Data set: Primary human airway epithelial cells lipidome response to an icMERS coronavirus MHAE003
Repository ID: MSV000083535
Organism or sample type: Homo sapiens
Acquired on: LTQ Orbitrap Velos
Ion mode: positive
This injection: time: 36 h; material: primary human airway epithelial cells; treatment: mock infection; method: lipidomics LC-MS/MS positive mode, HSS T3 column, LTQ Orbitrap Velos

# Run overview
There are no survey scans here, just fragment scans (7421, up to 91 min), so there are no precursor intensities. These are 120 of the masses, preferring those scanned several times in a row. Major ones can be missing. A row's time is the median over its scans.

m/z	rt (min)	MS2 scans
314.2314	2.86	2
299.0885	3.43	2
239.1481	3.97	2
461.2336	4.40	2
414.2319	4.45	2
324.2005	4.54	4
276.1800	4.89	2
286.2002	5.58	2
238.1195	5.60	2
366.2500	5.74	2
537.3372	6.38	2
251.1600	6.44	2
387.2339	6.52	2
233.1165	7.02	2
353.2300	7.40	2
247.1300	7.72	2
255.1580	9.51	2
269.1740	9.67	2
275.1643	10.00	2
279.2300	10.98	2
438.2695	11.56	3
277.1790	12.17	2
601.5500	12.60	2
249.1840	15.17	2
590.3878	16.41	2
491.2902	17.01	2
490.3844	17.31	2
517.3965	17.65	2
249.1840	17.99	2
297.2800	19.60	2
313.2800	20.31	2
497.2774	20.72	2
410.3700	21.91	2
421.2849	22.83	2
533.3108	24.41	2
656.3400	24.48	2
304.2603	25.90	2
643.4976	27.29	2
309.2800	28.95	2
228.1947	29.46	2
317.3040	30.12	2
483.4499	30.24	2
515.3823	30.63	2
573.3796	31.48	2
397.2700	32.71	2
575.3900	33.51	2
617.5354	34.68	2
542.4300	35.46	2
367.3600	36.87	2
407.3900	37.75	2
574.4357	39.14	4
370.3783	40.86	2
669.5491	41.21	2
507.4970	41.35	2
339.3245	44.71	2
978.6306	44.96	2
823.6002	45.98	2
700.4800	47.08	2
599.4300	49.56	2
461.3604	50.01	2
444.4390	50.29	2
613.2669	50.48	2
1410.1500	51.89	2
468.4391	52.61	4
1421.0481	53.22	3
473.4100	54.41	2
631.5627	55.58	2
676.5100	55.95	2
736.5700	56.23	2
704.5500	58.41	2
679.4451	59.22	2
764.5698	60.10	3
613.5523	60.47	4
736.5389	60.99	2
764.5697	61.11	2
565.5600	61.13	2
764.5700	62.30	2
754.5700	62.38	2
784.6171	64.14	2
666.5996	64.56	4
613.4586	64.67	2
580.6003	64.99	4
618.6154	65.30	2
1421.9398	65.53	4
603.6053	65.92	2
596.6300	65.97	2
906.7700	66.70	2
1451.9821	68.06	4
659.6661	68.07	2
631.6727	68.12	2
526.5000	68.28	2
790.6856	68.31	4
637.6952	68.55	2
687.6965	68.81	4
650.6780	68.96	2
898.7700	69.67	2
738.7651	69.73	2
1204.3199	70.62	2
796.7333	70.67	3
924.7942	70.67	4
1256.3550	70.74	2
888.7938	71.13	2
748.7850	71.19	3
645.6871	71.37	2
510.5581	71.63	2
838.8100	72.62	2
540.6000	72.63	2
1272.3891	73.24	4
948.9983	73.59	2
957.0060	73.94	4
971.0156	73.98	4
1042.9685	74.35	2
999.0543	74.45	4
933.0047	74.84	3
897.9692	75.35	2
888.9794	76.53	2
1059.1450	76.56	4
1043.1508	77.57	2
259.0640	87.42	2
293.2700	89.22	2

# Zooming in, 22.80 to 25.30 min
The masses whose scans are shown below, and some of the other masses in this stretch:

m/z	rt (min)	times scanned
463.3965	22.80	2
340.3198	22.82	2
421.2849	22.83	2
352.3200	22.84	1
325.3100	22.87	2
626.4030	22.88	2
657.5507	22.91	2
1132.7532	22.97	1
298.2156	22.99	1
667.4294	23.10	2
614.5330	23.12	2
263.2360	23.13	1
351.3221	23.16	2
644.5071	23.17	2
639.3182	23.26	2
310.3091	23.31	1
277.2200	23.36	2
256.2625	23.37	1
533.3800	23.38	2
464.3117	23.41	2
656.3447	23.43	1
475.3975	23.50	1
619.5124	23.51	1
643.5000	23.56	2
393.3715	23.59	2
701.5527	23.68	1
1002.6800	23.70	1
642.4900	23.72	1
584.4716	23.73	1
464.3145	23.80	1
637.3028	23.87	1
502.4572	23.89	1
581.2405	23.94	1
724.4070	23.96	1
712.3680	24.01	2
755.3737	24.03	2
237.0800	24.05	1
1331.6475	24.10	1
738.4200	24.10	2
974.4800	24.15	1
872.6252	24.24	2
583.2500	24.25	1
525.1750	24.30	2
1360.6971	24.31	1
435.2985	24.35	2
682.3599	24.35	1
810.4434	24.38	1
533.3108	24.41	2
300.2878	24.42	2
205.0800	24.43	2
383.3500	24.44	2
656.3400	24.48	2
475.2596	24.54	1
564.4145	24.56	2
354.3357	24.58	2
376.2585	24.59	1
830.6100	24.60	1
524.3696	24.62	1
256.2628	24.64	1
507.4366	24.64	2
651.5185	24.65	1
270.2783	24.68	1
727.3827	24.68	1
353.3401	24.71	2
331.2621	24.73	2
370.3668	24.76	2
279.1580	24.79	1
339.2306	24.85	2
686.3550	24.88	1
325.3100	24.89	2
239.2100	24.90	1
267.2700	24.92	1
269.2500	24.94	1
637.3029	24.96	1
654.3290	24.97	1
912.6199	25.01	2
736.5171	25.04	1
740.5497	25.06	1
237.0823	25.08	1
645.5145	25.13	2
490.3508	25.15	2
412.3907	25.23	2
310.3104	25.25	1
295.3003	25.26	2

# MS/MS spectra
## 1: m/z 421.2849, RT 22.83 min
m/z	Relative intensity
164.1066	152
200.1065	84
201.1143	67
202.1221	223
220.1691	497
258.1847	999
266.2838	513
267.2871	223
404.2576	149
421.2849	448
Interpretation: Precursor loses NH3 to 404.2576. Candidate ion formulas, none certain: C24H41N2O2S+ 0.13. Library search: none.

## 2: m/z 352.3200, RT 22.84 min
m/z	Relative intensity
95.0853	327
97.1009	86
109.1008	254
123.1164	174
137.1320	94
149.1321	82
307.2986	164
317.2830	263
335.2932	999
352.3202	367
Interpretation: Composition C22H42NO2+; not identified further. Confidence 0.99.
Fragment ions: 352.3202: precursor | 335.2932: C22H39O2+ loss of NH3 | 317.2830: C22H37O+ loss of H2O + NH3 | 307.2986: C21H39O+ loss of CH3NO | 149.1321: C11H17+ | 137.1320: C10H17+ | 123.1164: C9H15+ | 109.1008: C8H13+ | 97.1009: C7H13+ | 95.0853: C7H11+

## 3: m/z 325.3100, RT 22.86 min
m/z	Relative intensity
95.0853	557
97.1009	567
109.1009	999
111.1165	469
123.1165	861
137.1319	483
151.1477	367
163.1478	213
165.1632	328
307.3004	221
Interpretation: Ion C21H41O2+, likely [M+H]+ of C21H40O2; structure open. Confidence 0.90.
Fragment ions: 307.3004: C21H39O+ loss of H2O | 165.1632: C12H21+ | 163.1478: C12H19+ | 151.1477: C11H19+ | 137.1319: C10H17+ | 123.1165: C9H15+ | 111.1165: C8H15+ | 109.1009: C8H13+ | 97.1009: C7H13+ | 95.0853: C7H11+

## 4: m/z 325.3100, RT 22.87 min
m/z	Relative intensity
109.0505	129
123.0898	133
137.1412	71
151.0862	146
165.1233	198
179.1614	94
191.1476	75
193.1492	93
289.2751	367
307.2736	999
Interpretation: Composition C21H41O2+; not identified further. This scan alone may not settle the call. Much of the strong signal is not assigned to this ion.

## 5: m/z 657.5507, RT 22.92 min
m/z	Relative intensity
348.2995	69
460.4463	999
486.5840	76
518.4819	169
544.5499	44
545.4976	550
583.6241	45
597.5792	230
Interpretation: Reads as inorganic or metal-containing ion. This scan alone may not settle the call. Confidence 0.75.

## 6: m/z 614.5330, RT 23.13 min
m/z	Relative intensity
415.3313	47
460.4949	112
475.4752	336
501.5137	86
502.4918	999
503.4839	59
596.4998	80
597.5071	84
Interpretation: Reads as inorganic or metal-containing ion. This scan alone may not settle the call. Confidence 0.78.

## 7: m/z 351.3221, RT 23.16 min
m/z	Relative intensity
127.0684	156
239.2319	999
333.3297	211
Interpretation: Tentative composition C19H39N6+. This scan alone may not settle the call. Much of the strong signal is not assigned to this ion.

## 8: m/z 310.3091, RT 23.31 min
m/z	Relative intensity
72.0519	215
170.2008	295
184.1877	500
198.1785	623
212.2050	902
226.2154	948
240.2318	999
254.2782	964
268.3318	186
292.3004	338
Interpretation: Ion C20H40NO+, likely [M+H]+ of C20H39NO; structure open. Much of the strong signal is not assigned to this ion.

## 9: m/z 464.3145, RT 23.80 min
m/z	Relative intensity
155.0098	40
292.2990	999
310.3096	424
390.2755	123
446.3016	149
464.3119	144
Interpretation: Lipid LPE O-18:2 (C23H46NO6P, [M+H]+); chains and positions are not fixed. Confidence 0.95.
Fragment ions: 464.3119: precursor | 446.3016: C23H45NO5P+ loss of H2O | 390.2755: C20H41NO4P+ loss of C3H6O2 | 310.3096: C20H40NO+ | 292.2990: C20H38N+ | 155.0098: C3H8O5P+

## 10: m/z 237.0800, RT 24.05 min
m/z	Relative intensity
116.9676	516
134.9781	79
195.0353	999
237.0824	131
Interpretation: Reads as inorganic or metal-containing ion. Confidence 0.93.

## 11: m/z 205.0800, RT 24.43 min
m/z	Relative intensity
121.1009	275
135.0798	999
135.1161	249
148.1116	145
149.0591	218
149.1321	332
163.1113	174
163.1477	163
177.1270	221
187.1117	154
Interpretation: Formula: undetermined. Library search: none.

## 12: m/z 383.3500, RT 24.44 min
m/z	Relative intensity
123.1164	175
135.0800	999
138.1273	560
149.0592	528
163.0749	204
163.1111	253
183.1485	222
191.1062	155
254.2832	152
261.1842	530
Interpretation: Small ions: 138.1273 C9H16N+, 123.1164 C9H15+. Formula: undetermined. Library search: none.

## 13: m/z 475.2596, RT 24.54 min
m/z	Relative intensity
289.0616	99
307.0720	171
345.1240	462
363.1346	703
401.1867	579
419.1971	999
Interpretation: Precursor loses C4H8 to 419.1971. Candidate ion formulas, none certain: C27H40O5P+ 0.34; C26H39N2O4S+ 0.27. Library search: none.

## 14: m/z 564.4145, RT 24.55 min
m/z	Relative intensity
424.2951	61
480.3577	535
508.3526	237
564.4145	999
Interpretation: Tentative composition C35H54N3O3+. Confidence 0.52.
Fragment ions: 564.4145: precursor | 508.3526: C31H46N3O3+ loss of C4H8 | 424.2951: C26H38N3O2+

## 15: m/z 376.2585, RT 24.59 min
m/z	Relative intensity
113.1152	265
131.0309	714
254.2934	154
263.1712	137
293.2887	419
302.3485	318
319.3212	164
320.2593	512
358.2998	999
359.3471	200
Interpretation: Tentative composition C21H34N3O3+. This scan alone may not settle the call.

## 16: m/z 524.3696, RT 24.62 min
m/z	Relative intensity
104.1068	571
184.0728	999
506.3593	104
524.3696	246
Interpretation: LPC 18:0, C26H54NO7P, [M+H]+; lysophosphatidylcholine by its class-specific fragments.
Fragment ions: 524.3696: precursor | 506.3593: C26H53NO6P+ loss of H2O | 184.0728: C5H15NO4P+ | 104.1068: C5H14NO+

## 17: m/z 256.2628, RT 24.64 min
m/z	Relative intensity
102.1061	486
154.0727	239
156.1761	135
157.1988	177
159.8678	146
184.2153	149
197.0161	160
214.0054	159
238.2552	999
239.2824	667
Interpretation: Tentative composition C16H34NO+. Much of the strong signal is not assigned to this ion.

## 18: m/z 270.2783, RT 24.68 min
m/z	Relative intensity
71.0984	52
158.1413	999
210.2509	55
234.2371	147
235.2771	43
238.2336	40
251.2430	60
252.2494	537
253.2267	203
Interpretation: Tentative composition C17H36NO+. This scan alone may not settle the call. Much of the strong signal is not assigned to this ion.

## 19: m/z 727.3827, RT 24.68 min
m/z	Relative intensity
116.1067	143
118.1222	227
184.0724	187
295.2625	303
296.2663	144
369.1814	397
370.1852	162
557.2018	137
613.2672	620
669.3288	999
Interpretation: Small ions: 118.1222 C6H16NO+. Formula: undetermined. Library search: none.

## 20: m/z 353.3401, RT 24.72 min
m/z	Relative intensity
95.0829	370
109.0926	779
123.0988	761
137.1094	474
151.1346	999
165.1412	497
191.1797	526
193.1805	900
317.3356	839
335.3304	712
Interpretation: Tentative composition C23H45O2+. Much of the strong signal is not assigned to this ion.

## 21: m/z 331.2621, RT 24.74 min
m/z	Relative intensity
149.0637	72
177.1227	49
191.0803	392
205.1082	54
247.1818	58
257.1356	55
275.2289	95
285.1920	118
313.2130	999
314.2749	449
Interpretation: Tentative composition C22H35O2+. This scan alone may not settle the call. Much of the strong signal is not assigned to this ion.

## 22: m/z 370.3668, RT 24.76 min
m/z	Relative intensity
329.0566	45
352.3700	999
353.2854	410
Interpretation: Tentative composition C23H48NO2+. This scan alone may not settle the call. Much of the strong signal is not assigned to this ion.

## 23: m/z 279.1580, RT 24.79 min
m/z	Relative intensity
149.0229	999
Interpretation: Tentatively Dibutyl phthalate, CCCCOC(=O)c1ccccc1C(=O)OCCCC or a related isomer (C16H22O4, [M+H]+). Confidence 0.51.
Fragment ions: 149.0229: C8H5O3+

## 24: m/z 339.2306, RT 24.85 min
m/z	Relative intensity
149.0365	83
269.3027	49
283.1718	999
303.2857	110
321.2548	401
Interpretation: Composition C23H31O2+; not identified further. This scan alone may not settle the call.

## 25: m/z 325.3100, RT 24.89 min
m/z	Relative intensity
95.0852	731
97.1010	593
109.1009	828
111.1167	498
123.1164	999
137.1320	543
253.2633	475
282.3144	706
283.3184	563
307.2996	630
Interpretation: Ion C21H41O2+, likely [M+H]+ of C21H40O2; structure open. Confidence 0.87.
Fragment ions: 307.2996: C21H39O+ loss of H2O | 137.1320: C10H17+ | 123.1164: C9H15+ | 111.1167: C8H15+ | 109.1009: C8H13+ | 97.1010: C7H13+ | 95.0852: C7H11+

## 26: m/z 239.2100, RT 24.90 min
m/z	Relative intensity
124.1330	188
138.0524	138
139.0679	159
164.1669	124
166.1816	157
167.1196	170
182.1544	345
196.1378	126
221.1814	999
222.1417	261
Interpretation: Composition C14H27N2O+; not identified further. This scan alone may not settle the call. Much of the strong signal is not assigned to this ion.

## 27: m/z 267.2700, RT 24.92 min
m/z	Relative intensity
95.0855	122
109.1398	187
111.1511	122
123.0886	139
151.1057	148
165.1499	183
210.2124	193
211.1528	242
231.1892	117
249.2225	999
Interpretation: Small ions: 95.0855 C7H11+. Formula: undetermined. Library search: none.

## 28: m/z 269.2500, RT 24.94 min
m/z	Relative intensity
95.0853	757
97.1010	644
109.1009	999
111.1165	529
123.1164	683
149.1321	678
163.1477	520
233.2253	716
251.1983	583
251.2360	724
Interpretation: Formula: undetermined. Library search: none.

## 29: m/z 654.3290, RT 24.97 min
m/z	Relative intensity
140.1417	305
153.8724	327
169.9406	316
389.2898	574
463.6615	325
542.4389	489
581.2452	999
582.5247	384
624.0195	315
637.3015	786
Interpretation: Precursor loses NH3 to 637.3015. Candidate ion formulas, none certain: C42H44N3O4+ 0.40. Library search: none.

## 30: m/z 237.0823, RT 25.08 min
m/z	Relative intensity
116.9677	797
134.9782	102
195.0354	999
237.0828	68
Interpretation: Reads as inorganic or metal-containing ion. Confidence 0.93.

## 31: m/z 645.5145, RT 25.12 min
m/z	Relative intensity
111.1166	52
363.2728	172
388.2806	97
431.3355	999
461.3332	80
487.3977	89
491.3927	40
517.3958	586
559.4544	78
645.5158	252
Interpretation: Reads as inorganic or metal-containing ion. This scan alone may not settle the call. Confidence 0.75.

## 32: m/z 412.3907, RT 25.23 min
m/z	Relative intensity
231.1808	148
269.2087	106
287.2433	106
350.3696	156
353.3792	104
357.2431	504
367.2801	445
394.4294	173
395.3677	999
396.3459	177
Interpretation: Tentative composition C29H50N+. Much of the strong signal is not assigned to this ion.

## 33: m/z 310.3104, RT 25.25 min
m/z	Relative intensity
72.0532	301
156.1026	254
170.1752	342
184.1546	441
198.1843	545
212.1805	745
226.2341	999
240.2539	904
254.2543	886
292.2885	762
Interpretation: Tentative composition C20H40NO+. This scan alone may not settle the call. Much of the strong signal is not assigned to this ion.

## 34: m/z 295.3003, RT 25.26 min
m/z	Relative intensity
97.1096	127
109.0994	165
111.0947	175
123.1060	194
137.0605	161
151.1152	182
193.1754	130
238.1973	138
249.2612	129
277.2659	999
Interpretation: Tentative composition C20H39O+. This scan alone may not settle the call. Much of the strong signal is not assigned to this ion.

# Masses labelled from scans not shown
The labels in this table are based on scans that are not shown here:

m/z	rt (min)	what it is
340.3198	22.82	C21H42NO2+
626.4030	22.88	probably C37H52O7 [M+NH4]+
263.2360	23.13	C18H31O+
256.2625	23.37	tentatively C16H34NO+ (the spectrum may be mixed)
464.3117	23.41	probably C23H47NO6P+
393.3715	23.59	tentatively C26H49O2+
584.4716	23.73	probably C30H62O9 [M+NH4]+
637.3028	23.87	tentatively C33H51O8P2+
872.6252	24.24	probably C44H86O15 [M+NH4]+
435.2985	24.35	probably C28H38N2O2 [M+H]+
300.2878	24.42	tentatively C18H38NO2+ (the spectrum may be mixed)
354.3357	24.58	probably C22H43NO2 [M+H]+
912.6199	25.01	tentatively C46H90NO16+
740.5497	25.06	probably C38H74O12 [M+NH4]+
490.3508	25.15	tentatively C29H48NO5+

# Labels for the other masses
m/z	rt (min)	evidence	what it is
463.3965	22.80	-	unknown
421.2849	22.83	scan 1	unknown
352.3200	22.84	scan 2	C22H42NO2+
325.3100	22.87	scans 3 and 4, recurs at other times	probably C21H40O2 [M+H]+ (perhaps background, or a peak's tail)
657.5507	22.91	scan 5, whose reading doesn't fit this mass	unknown
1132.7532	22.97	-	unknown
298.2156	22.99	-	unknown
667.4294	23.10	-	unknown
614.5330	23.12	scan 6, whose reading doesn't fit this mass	unknown
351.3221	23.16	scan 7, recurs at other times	tentatively C19H39N6+ (the spectrum may be mixed) (perhaps background, or a peak's tail)
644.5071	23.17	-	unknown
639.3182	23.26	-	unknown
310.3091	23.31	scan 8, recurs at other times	probably C20H39NO [M+H]+ (the spectrum may be mixed) (perhaps background, or a peak's tail)
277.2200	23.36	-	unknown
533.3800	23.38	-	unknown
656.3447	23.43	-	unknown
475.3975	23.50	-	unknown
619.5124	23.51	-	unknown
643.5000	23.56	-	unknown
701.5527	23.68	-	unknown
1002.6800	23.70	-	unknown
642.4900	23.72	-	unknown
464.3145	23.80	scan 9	LPE O-18:2, C23H46NO6P [M+H]+
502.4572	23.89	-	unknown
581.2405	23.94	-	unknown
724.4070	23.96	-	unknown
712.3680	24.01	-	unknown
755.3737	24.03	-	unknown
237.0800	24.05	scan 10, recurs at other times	probably an inorganic or metal-containing ion (perhaps background, or a peak's tail)
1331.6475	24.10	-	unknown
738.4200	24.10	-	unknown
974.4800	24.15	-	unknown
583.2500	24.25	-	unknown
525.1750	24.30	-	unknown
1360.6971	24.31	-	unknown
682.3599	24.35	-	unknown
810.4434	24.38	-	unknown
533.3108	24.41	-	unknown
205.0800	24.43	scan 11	unknown
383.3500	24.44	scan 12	unknown
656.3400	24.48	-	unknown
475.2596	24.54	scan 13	unknown
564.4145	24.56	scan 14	tentatively C35H54N3O3+
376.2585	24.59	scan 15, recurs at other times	tentatively C21H34N3O3+ (perhaps background, or a peak's tail)
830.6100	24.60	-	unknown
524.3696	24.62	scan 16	LPC 18:0, C26H54NO7P [M+H]+
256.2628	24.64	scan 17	tentatively C16H34NO+ (the spectrum may be mixed)
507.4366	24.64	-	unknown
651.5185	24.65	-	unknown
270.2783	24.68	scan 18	tentatively C17H36NO+ (the spectrum may be mixed)
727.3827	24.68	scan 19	unknown
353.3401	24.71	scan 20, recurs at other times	tentatively C23H45O2+ (the spectrum may be mixed) (perhaps background, or a peak's tail)
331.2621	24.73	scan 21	tentatively C22H35O2+ (the spectrum may be mixed)
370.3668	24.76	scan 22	tentatively C23H48NO2+ (the spectrum may be mixed)
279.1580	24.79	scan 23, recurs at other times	tentatively Dibutyl phthalate or an isomer, C16H22O4 [M+H]+, usually a lab contaminant (perhaps background, or a peak's tail)
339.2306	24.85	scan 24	probably C23H31O2+
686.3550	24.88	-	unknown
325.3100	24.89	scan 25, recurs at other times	probably C21H40O2 [M+H]+ (perhaps background, or a peak's tail)
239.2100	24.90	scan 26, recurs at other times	probably C14H27N2O+ (the spectrum may be mixed) (perhaps background, or a peak's tail)
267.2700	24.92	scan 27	unknown
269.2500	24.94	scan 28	unknown
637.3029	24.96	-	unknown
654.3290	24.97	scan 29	unknown
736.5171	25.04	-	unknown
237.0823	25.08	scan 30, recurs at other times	probably an inorganic or metal-containing ion (perhaps background, or a peak's tail)
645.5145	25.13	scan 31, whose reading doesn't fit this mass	unknown
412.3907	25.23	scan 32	tentatively C29H50N+ (the spectrum may be mixed)
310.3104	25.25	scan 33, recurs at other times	tentatively C20H40NO+ (the spectrum may be mixed) (perhaps background, or a peak's tail)
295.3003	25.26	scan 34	tentatively C20H39O+ (the spectrum may be mixed)